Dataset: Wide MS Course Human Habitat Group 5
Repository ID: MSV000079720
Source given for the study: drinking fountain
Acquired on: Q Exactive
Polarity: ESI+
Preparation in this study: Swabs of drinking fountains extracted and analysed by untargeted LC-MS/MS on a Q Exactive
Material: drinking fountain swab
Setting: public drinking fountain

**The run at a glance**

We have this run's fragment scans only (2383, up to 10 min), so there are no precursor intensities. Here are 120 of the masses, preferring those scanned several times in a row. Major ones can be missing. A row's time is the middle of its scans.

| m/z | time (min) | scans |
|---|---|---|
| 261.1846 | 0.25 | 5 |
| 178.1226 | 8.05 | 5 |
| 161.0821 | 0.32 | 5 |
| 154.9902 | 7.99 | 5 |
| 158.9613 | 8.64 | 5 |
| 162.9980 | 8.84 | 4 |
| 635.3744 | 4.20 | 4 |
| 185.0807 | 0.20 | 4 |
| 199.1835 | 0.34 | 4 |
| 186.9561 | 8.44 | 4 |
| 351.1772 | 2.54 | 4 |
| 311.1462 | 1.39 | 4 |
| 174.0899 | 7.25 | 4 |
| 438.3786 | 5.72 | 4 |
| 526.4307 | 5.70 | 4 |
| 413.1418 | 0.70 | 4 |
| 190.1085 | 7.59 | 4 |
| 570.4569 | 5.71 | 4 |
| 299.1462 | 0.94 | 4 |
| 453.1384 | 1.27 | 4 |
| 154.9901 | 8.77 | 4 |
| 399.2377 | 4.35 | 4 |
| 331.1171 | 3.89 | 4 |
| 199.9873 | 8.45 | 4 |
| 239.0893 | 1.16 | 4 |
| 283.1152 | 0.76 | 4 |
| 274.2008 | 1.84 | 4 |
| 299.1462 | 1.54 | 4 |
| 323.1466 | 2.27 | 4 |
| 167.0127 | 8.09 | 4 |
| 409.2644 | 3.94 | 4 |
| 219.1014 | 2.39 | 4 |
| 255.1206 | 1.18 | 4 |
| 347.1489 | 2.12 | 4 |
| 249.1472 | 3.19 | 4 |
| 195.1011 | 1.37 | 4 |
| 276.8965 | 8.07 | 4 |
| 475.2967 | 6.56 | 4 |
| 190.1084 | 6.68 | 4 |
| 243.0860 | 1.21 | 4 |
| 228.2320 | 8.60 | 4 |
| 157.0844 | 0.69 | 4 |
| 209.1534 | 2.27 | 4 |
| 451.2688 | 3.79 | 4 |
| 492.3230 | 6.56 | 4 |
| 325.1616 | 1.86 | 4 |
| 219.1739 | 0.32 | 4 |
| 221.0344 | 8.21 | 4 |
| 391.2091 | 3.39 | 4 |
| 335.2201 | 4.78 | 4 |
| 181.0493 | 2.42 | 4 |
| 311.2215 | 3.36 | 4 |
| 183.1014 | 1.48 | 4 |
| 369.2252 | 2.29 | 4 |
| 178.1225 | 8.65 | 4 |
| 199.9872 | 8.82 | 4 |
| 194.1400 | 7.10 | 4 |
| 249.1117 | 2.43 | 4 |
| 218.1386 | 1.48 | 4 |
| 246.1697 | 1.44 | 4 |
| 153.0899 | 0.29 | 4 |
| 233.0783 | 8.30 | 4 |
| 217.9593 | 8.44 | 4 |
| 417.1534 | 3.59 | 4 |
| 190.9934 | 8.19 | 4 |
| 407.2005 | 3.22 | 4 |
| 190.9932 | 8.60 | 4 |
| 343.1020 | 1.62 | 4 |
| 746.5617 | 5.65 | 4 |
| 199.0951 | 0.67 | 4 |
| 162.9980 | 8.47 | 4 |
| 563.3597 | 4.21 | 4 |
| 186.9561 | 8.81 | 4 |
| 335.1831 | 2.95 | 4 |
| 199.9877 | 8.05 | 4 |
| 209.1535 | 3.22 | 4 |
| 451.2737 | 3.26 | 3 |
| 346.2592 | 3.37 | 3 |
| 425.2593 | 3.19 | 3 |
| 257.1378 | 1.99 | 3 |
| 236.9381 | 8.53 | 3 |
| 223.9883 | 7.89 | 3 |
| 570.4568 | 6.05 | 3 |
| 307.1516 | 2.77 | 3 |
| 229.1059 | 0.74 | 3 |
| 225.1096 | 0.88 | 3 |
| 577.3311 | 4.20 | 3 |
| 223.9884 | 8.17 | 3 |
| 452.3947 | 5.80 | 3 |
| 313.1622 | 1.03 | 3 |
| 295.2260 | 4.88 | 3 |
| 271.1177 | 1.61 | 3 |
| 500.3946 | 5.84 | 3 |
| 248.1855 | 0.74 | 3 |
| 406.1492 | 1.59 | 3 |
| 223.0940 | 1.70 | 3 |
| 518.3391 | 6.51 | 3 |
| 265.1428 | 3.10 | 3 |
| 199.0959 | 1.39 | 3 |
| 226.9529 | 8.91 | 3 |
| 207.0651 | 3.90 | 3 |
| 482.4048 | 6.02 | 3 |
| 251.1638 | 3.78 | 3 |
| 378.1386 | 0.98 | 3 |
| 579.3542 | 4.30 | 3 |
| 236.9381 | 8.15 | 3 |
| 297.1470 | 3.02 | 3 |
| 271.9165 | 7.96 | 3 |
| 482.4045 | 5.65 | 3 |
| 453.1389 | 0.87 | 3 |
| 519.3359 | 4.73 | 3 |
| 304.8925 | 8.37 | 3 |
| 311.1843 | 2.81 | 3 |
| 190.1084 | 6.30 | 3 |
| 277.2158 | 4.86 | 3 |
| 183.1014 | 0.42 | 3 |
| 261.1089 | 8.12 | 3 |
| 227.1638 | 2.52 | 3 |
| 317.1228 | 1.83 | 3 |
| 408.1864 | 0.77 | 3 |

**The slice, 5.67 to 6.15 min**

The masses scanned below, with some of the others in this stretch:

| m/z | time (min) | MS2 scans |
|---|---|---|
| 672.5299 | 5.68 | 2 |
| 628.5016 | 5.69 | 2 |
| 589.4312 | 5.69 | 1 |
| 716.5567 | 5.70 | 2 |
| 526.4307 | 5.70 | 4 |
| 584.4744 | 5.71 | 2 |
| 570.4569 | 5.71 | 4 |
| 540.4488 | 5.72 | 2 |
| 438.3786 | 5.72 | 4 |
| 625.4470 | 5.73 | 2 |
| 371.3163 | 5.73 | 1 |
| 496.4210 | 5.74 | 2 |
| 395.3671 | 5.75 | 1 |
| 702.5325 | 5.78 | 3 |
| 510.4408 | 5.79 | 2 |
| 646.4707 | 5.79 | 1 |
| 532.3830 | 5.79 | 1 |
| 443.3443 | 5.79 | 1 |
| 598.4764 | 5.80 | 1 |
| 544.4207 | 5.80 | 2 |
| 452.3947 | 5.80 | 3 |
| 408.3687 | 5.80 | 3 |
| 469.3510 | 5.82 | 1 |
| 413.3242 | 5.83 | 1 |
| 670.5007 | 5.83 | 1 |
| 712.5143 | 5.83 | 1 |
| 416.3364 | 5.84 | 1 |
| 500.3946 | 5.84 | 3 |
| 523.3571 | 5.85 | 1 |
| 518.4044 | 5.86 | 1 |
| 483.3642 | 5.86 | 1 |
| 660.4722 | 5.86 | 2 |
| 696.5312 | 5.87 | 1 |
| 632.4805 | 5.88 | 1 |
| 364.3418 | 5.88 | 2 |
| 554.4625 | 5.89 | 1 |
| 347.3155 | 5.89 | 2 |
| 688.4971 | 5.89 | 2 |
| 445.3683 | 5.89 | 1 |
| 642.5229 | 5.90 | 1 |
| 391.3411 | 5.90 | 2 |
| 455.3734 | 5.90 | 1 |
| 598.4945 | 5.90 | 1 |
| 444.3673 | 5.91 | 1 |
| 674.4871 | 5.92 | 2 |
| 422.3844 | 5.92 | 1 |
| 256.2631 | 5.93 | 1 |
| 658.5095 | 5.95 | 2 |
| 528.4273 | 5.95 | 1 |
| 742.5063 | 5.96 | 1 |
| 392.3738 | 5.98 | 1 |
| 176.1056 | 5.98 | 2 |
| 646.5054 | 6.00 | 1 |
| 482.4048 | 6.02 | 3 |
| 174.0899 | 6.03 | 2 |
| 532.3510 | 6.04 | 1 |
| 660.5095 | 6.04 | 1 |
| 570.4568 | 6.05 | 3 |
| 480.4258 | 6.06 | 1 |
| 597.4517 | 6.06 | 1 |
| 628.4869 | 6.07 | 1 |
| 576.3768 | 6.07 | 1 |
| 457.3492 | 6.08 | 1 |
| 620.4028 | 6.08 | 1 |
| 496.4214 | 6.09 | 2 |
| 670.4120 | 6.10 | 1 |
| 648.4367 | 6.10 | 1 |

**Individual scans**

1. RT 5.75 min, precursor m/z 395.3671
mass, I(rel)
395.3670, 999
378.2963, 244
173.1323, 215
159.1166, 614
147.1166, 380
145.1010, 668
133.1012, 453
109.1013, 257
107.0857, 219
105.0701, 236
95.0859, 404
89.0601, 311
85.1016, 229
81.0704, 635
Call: Tentative composition C29H47+.
Peak assignments:
- 81.0704 C6H9+
- 85.1016 C6H13+
- 95.0859 C7H11+
- 105.0701 C8H9+
- 107.0857 C8H11+
- 109.1013 C8H13+
- 145.1010 C11H13+
- 147.1166 C11H15+
- 159.1166 C12H15+
- 173.1323 C13H17+
- 395.3670 C29H47+ precursor
Ranked candidates:
- 19% Ikshusterol, CCC(CCC(C)C1CCC2C3C(O)C=C4CC(O)CCC4(C)C3CCC12C)C(C)C as [M+H-2H2O]+
- 4% Stigmast-4-ene-3,6-diol, CCC(CCC(C)C1CCC2C3CC(O)C4=CC(O)CCC4(C)C3CCC12C)C(C)C as [M+H-2H2O]+
- 4% CCC(CCC(C)C1CCC2C3C=CC4=CC=CCC4(C)C3CCC12C)C(C)C as [M+H]+
- 73% not listed

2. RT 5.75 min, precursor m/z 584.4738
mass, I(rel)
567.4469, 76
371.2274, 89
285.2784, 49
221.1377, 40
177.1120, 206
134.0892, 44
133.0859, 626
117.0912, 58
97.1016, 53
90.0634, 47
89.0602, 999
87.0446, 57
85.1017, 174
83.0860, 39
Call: Tentatively CCCCCCCCCCCCCCOCCOCCOCCOCCOCCOCCOCCOCCO or a related isomer (C30H62O9, [M+NH4]+).
Peak assignments:
- 85.1017 C6H13+
- 87.0446 C4H7O2+
- 89.0602 C4H9O2+
- 97.1016 C7H13+
- 117.0912 C6H13O2+
- 177.1120 C8H17O4+
- 221.1377 C10H21O5+
- 285.2784 C18H37O2+
- 371.2274 C16H35O9+
- 567.4469 C30H63O9+ (loss of NH3)

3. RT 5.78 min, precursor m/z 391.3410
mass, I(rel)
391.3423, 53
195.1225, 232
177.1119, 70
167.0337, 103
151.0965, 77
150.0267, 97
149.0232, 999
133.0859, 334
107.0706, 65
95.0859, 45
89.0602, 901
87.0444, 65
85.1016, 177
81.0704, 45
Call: Composition C22H47O5+; not identified further.
Peak assignments:
- 81.0704 C6H9+
- 85.1016 C6H13+
- 87.0444 C4H7O2+
- 95.0859 C7H11+
- 107.0706 C4H11O3+
- 151.0965 C6H15O4+
- 195.1225 C8H19O5+ (loss of C14H28)
- 391.3423 C22H47O5+ precursor

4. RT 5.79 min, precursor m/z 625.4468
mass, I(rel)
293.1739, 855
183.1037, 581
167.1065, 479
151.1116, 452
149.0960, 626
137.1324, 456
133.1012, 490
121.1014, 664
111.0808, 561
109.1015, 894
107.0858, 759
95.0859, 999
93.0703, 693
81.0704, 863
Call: Ranked ion formulas (unconfirmed): C39H61O6+, score 0.88. The first would be C39H60O6 as [M+H]+. Under C39H61O6+: peaks explained: 293.1739 C17H25O4+, 167.1065 C10H15O2+, 151.1116 C10H15O+, 137.1324 C10H17+, 111.0808 C7H11O+, 109.1015 C8H13+, 107.0858 C8H11+, 95.0859 C7H11+, 93.0703 C7H9+, 81.0704 C6H9+. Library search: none.

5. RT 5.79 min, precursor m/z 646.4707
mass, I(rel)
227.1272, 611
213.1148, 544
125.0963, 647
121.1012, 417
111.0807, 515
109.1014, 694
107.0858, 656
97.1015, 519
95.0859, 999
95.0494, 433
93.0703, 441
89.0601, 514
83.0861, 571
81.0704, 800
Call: Small ions: 111.0807 C7H11O+, 109.1014 C8H13+, 107.0858 C8H11+, 97.1015 C7H13+, 95.0859 C7H11+, 95.0494 C6H7O+, 93.0703 C7H9+, 89.0601 C4H9O2+, 83.0861 C6H11+, 81.0704 C6H9+. Commonly read as 89.0601 (polyethylene glycol unit), though other structures fit. Ranked ion formulas (unconfirmed): C35H68NO7S+, score 0.47. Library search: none. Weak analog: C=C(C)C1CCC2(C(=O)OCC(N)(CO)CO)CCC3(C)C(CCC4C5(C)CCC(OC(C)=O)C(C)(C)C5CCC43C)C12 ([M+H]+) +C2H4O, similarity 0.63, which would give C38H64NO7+.

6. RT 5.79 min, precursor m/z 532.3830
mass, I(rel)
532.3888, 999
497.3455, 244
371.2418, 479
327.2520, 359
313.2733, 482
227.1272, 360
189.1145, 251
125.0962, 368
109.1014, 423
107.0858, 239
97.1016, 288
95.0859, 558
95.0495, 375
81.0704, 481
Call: Neutral losses: H2O + NH3 to 497.3455. Ranked ion formulas (unconfirmed): C28H54NO8+, score 0.72. Under C28H54NO8+: assigned product ions: 497.3455 C28H49O7+, 371.2418 C20H35O6+, 327.2520 C19H35O4+, 313.2733 C19H37O3+, 227.1272 C12H19O4+, 109.1014 C8H13+, 107.0858 C8H11+, 97.1016 C7H13+, 95.0859 C7H11+, 95.0495 C6H7O+, 81.0704 C6H9+. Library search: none.

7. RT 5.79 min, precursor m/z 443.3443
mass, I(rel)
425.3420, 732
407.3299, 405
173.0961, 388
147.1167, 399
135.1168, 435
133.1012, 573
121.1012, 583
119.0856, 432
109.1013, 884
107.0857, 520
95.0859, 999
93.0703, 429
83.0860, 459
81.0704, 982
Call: Small ions: 147.1167 C11H15+, 135.1168 C10H15+, 119.0856 C9H11+, 109.1013 C8H13+, 107.0857 C8H11+, 95.0859 C7H11+, 93.0703 C7H9+, 83.0860 C6H11+, 81.0704 C6H9+. No formula scored well. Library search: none.

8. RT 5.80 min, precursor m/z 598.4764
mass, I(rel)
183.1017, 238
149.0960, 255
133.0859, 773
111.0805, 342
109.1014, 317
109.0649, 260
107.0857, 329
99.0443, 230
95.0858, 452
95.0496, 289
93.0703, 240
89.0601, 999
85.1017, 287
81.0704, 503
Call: Small ions: 111.0805 C7H11O+, 109.1014 C8H13+, 109.0649 C7H9O+, 107.0857 C8H11+, 99.0443 C5H7O2+, 95.0858 C7H11+, 95.0496 C6H7O+, 93.0703 C7H9+, 89.0601 C4H9O2+, 85.1017 C6H13+, 81.0704 C6H9+. Commonly read as 89.0601 (polyethylene glycol unit), though other structures fit. No formula scored well. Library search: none.

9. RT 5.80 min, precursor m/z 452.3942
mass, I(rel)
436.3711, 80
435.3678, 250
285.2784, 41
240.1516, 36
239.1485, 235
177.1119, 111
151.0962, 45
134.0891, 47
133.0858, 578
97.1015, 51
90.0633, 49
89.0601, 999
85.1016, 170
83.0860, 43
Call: Tentatively CCCCCCCCCCCCCCOCCOCCOCCOCCOCCO or a related isomer (C24H50O6, [M+NH4]+).
Peak assignments:
- 83.0860 C6H11+
- 85.1016 C6H13+
- 97.1015 C7H13+
- 151.0962 C6H15O4+
- 239.1485 C10H23O6+
- 435.3678 C24H51O6+ (loss of NH3)

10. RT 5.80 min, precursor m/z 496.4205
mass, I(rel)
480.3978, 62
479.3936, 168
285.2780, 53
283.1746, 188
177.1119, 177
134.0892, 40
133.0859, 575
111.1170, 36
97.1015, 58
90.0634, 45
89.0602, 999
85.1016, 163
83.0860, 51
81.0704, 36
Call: Tentative composition C26H58NO7+.
Peak assignments:
- 83.0860 C6H11+
- 85.1016 C6H13+
- 97.1015 C7H13+
- 283.1746 C12H27O7+
- 479.3936 C26H55O7+ (loss of NH3)
Ranked candidates for C26H54O7 [M+NH4]+:
- 41% 3,6,9,12,15,18-Hexaoxadotriacontan-1-ol, CCCCCCCCCCCCCCOCCOCCOCCOCCOCCOCCO
- 59% not listed

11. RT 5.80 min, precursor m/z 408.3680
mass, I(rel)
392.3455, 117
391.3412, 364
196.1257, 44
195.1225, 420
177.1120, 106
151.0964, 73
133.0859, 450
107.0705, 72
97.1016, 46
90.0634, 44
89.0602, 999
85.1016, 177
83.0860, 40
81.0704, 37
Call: Tentatively 2-[2-[2-(2-tetradecoxyethoxy)ethoxy]ethoxy]ethanol, CCCCCCCCCCCCCCOCCOCCOCCOCCO or a related isomer (C22H46O5, [M+NH4]+). Likely class: Organooxygen compounds.
Peak assignments:
- 85.1016 C6H13+
- 97.1016 C7H13+
- 107.0705 C4H11O3+
- 151.0964 C6H15O4+
- 195.1225 C8H19O5+
- 391.3412 C22H47O5+ (loss of NH3)

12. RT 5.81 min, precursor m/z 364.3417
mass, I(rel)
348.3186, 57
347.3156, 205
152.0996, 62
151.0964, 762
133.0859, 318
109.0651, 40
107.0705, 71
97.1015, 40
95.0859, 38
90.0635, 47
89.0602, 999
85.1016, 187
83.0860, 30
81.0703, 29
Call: Tentatively 2-[2-(2-tetradecoxyethoxy)ethoxy]ethanol, CCCCCCCCCCCCCCOCCOCCOCCO or a related isomer (C20H42O4, [M+NH4]+).
Peak assignments:
- 85.1016 C6H13+
- 97.1015 C7H13+
- 107.0705 C4H11O3+
- 151.0964 C6H15O4+
- 347.3156 C20H43O4+ (loss of NH3)

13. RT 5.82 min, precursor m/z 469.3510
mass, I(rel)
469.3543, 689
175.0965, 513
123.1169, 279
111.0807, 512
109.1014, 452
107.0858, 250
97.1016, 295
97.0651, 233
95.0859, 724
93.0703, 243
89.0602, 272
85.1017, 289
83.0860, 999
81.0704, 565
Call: Tentative composition C27H49O6+.
Peak assignments:
- 81.0704 C6H9+
- 83.0860 C6H11+
- 85.1017 C6H13+
- 93.0703 C7H9+
- 95.0859 C7H11+
- 97.0651 C6H9O+
- 97.1016 C7H13+
- 107.0858 C8H11+
- 109.1014 C8H13+
- 111.0807 C7H11O+
- 123.1169 C9H15+
- 175.0965 C8H15O4+
- 469.3543 C27H49O6+ precursor

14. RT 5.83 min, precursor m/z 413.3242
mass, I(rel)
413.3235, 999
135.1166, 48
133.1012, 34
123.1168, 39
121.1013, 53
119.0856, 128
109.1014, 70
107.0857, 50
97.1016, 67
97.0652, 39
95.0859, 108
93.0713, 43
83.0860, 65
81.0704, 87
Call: Elutes with scan 11, and the two masses fit one molecule, C22H46O5, as [M+NH4]+ there and [M+Na]+ here. Tentatively 2-[2-[2-(2-tetradecoxyethoxy)ethoxy]ethoxy]ethanol, CCCCCCCCCCCCCCOCCOCCOCCOCCO or a related isomer (C22H46O5, [M+Na]+). Likely class: Organooxygen compounds. This ion alone may not settle the call.
Peak assignments:
- 81.0704 C6H9+
- 83.0860 C6H11+
- 95.0859 C7H11+
- 97.0652 C6H9O+
- 97.1016 C7H13+
- 107.0857 C8H11+
- 109.1014 C8H13+
- 119.0856 C9H11+
- 123.1168 C9H15+
- 135.1166 C10H15+
- 413.3235 C22H46NaO5+ precursor

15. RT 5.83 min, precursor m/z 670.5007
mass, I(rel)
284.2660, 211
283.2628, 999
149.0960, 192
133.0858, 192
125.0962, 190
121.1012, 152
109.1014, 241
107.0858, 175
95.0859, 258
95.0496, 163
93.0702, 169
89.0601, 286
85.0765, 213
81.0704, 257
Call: Small ions: 109.1014 C8H13+, 107.0858 C8H11+, 95.0859 C7H11+, 95.0496 C6H7O+, 93.0702 C7H9+, 89.0601 C4H9O2+, 85.0765 C4H9N2+, 81.0704 C6H9+. Commonly read as 89.0601 (polyethylene glycol unit), though other structures fit. No formula scored well. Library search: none.

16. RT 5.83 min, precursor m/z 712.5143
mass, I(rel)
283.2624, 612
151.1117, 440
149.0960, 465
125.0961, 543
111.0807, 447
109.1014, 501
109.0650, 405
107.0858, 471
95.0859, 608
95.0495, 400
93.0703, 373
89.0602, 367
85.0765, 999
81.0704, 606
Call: Small ions: 151.1117 C10H15O+, 111.0807 C7H11O+, 109.1014 C8H13+, 109.0650 C7H9O+, 107.0858 C8H11+, 95.0859 C7H11+, 95.0495 C6H7O+, 93.0703 C7H9+, 89.0602 C4H9O2+, 85.0765 C4H9N2+, 81.0704 C6H9+. Commonly read as 89.0602 (polyethylene glycol unit), though other structures fit. No formula scored well. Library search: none.

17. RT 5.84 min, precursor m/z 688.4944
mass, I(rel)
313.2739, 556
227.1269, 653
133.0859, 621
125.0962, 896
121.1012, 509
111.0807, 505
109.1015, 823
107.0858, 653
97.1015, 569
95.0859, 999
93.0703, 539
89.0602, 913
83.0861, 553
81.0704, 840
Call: Small ions: 111.0807 C7H11O+, 109.1015 C8H13+, 107.0858 C8H11+, 97.1015 C7H13+, 95.0859 C7H11+, 93.0703 C7H9+, 89.0602 C4H9O2+, 83.0861 C6H11+, 81.0704 C6H9+. Commonly read as 89.0602 (polyethylene glycol unit), though other structures fit. No formula scored well. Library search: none.

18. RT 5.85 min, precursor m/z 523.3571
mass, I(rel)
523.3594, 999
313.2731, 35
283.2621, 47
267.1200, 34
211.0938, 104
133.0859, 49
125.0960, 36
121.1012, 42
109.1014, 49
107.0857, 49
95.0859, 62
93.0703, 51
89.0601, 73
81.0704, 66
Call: Small ions: 109.1014 C8H13+, 107.0857 C8H11+, 95.0859 C7H11+, 93.0703 C7H9+, 89.0601 C4H9O2+, 81.0704 C6H9+. Commonly read as 89.0601 (polyethylene glycol unit), though other structures fit. No formula scored well. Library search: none.

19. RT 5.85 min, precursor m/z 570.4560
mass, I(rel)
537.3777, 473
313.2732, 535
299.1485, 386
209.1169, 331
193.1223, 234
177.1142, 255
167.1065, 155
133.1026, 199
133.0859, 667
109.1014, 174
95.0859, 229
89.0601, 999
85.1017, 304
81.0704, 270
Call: Tentative composition C29H64NO9+. A better scan would help confirm this.
Peak assignments:
- 81.0704 C6H9+
- 85.1017 C6H13+
- 89.0601 C4H9O2+
- 95.0859 C7H11+
- 109.1014 C8H13+
- 167.1065 C10H15O2+
- 177.1142 C11H15NO+•
- 193.1223 C12H17O2+
- 209.1169 C12H17O3+
- 313.2732 C19H37O3+

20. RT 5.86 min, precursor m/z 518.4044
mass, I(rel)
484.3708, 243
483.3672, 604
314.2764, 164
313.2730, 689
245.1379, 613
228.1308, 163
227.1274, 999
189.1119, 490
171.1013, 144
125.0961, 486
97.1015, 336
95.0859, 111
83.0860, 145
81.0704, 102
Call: Tentative composition C28H56NO7+.
Peak assignments:
- 81.0704 C6H9+
- 83.0860 C6H11+
- 95.0859 C7H11+
- 97.1015 C7H13+
- 171.1013 C9H15O3+
- 189.1119 C9H17O4+
- 227.1274 C12H19O4+
- 245.1379 C12H21O5+
- 313.2730 C19H37O3+
- 483.3672 C28H51O6+ (loss of H2O + NH3)

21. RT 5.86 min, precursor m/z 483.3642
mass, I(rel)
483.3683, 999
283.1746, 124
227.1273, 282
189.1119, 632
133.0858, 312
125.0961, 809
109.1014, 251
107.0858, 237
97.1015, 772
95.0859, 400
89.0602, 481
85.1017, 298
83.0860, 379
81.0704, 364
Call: Small ions: 109.1014 C8H13+, 107.0858 C8H11+, 97.1015 C7H13+, 95.0859 C7H11+, 89.0602 C4H9O2+, 85.1017 C6H13+, 83.0860 C6H11+, 81.0704 C6H9+. Commonly read as 89.0602 (polyethylene glycol unit), though other structures fit. No formula scored well. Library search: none.

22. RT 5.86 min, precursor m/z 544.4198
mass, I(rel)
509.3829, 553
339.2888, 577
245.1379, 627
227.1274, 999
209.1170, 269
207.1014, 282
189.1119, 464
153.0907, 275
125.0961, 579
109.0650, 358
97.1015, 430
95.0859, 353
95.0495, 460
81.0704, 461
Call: C30H58NO7+; most likely C30H54O7 as [M+NH4]+. No structure assigned. A better scan would help confirm this.
Peak assignments:
- 81.0704 C6H9+
- 95.0495 C6H7O+
- 95.0859 C7H11+
- 97.1015 C7H13+
- 109.0650 C7H9O+
- 189.1119 C9H17O4+
- 207.1014 C12H15O3+
- 209.1170 C12H17O3+
- 227.1274 C12H19O4+
- 245.1379 C12H21O5+
- 339.2888 C21H39O3+
- 509.3829 C30H53O6+ (loss of H2O + NH3)

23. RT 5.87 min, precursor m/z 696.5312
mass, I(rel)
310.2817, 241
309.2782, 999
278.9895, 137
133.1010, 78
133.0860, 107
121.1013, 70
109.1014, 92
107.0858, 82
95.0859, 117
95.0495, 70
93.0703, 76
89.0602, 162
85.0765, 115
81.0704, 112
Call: Small ions: 109.1014 C8H13+, 107.0858 C8H11+, 95.0859 C7H11+, 95.0495 C6H7O+, 93.0703 C7H9+, 89.0602 C4H9O2+, 85.0765 C4H9N2+, 81.0704 C6H9+. Commonly read as 89.0602 (polyethylene glycol unit), though other structures fit. No formula scored well. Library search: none.

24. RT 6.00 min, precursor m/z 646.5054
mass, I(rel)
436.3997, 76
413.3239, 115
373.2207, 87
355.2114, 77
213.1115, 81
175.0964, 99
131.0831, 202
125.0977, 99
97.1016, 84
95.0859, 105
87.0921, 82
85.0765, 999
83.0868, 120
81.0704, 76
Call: Small ions: 97.1016 C7H13+, 95.0859 C7H11+, 87.0921 C4H11N2+, 85.0765 C4H9N2+, 81.0704 C6H9+. No formula scored well. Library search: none.

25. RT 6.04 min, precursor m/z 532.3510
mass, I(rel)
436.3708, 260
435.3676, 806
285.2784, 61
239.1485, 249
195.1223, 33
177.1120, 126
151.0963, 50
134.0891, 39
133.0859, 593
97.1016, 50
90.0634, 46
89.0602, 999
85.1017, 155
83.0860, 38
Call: Tentatively CCCCCCCCCCCCCCOCCOCCOCCOCCOCCOS(=O)(=O)O or a related isomer (C24H50O9S, [M+NH4]+).
Peak assignments:
- 85.1017 C6H13+
- 89.0602 C4H9O2+
- 97.1016 C7H13+
- 151.0963 C6H15O4+
- 177.1120 C8H17O4+
- 239.1485 C10H23O6+
- 285.2784 C18H37O2+
- 435.3676 C24H51O6+ (loss of H3NO3S)

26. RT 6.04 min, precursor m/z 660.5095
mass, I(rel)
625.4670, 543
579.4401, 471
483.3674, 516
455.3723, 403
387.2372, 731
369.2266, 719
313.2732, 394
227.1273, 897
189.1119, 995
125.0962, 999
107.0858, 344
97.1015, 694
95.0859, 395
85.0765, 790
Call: Small ions: 107.0858 C8H11+, 97.1015 C7H13+, 95.0859 C7H11+, 85.0765 C4H9N2+. No formula scored well. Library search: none.

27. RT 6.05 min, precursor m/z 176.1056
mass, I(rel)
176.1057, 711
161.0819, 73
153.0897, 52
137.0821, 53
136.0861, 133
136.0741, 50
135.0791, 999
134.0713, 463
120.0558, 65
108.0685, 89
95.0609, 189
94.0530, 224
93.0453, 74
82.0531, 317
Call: Small ions: 137.0821 C6H9N4+, 134.0713 C7H8N3+, 120.0558 C6H6N3+. No formula scored well. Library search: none.

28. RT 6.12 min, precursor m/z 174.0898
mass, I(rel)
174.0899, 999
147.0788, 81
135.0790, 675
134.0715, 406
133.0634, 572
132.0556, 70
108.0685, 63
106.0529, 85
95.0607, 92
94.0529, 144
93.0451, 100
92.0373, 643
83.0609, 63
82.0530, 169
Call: Neutral losses: HCN to 147.0788. Small ions: 134.0715 C7H8N3+, 132.0556 C7H6N3+, 95.0607 C5H7N2+. No formula scored well. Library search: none.

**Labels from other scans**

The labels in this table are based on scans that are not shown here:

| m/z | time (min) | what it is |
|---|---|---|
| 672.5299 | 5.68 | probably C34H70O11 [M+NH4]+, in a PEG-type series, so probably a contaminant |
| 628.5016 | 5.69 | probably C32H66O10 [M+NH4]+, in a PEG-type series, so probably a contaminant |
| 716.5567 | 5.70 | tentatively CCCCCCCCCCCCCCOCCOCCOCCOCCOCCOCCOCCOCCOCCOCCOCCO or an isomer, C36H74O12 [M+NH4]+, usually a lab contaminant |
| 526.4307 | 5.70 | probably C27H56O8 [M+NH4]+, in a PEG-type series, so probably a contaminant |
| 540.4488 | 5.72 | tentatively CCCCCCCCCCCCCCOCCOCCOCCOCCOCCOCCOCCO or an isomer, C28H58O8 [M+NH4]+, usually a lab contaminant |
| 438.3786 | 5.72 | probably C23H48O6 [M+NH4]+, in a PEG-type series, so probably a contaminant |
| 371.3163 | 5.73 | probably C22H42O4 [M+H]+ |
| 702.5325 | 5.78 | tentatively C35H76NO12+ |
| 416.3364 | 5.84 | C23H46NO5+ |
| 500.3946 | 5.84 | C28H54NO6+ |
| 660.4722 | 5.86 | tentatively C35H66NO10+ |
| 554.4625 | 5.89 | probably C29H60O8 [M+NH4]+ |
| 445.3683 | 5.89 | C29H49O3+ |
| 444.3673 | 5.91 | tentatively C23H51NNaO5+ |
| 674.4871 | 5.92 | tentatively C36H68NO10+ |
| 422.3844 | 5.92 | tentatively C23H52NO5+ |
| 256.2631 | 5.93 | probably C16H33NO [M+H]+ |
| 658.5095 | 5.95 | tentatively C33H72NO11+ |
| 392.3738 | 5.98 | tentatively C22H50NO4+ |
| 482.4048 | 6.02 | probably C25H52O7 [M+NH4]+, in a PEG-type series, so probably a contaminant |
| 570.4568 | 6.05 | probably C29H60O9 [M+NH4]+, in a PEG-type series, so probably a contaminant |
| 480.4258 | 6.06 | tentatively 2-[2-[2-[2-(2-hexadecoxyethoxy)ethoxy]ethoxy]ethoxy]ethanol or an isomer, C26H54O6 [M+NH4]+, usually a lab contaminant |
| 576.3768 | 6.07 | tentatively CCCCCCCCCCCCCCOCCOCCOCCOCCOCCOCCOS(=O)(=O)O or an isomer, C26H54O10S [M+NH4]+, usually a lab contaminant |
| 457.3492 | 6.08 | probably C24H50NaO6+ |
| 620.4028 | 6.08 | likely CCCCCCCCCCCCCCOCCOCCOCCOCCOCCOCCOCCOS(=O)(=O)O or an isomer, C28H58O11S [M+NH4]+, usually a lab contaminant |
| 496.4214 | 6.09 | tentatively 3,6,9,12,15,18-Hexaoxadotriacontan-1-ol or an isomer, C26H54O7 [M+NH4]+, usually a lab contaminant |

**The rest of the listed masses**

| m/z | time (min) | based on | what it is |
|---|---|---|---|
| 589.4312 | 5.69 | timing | probably [M+Na]+ of the molecule that gives 584.4744 (tentatively CCCCCCCCCCCCCCOCCOCCOCCOCCOCCOCCOCCOCCO or an isomer), usually a lab contaminant |
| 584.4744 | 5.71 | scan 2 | tentatively CCCCCCCCCCCCCCOCCOCCOCCOCCOCCOCCOCCOCCO or an isomer, C30H62O9 [M+NH4]+, usually a lab contaminant |
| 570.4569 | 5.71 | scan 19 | tentatively C29H64NO9+, in a PEG-type series, so probably a contaminant |
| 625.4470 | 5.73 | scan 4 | unassigned |
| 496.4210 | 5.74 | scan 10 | tentatively C26H58NO7+, in a PEG-type series, so probably a contaminant |
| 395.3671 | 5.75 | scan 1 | tentatively C29H47+ |
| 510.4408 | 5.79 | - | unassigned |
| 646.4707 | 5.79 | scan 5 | unassigned |
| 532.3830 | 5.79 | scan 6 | unassigned |
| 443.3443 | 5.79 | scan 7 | unassigned |
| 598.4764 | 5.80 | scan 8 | unassigned |
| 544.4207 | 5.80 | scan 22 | probably C30H54O7 [M+NH4]+ |
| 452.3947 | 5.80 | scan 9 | tentatively CCCCCCCCCCCCCCOCCOCCOCCOCCOCCO or an isomer, C24H50O6 [M+NH4]+, usually a lab contaminant |
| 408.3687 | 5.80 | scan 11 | tentatively 2-[2-[2-(2-tetradecoxyethoxy)ethoxy]ethoxy]ethanol or an isomer, C22H46O5 [M+NH4]+, usually a lab contaminant |
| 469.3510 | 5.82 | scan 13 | tentatively C27H49O6+ |
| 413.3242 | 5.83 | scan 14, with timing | probably [M+Na]+ of the molecule that gives 408.3687 (C22H46O5), usually a lab contaminant |
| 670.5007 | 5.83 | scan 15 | unassigned |
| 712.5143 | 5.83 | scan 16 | unassigned |
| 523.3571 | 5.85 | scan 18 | unassigned |
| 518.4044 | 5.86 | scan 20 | tentatively C28H56NO7+ |
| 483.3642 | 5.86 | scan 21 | unassigned |
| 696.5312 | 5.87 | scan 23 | unassigned |
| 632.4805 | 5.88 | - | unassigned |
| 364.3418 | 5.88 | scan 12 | tentatively 2-[2-(2-tetradecoxyethoxy)ethoxy]ethanol or an isomer, C20H42O4 [M+NH4]+, usually a lab contaminant |
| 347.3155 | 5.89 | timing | probably [M+H]+ of the molecule that gives 364.3418 (tentatively 2-[2-(2-tetradecoxyethoxy)ethoxy]ethanol or an isomer), usually a lab contaminant |
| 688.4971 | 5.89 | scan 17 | unassigned |
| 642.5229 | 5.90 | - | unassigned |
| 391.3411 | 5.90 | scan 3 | C22H47O5+ |
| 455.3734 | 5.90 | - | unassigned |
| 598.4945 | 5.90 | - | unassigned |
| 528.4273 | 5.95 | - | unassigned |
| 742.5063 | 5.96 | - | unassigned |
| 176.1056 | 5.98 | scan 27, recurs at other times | unassigned (perhaps background, or a peak's tail) |
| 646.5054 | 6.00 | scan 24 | unassigned |
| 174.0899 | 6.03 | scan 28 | unassigned |
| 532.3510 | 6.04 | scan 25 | tentatively CCCCCCCCCCCCCCOCCOCCOCCOCCOCCOS(=O)(=O)O or an isomer, C24H50O9S [M+NH4]+, usually a lab contaminant |
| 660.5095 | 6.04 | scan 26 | unassigned |
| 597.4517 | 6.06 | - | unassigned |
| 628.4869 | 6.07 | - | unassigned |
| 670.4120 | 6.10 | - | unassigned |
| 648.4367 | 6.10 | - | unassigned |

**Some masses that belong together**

- At 5.71 min, 2 masses probably come from one molecule, tentatively CCCCCCCCCCCCCCOCCOCCOCCOCCOCCOCCOCCOCCO or an isomer (C30H62O9), usually a lab contaminant: 584.4744 [M+NH4]+ and 589.4312 [M+Na]+.
- At 5.80 min, 2 masses probably come from one molecule, tentatively 2-[2-[2-(2-tetradecoxyethoxy)ethoxy]ethoxy]ethanol or an isomer (C22H46O5), usually a lab contaminant: 408.3687 [M+NH4]+ and 413.3242 [M+Na]+.
- At 5.88 min, 2 masses probably come from one molecule, tentatively 2-[2-(2-tetradecoxyethoxy)ethoxy]ethanol or an isomer (C20H42O4), usually a lab contaminant: 364.3418 [M+NH4]+ and 347.3155 [M+H]+.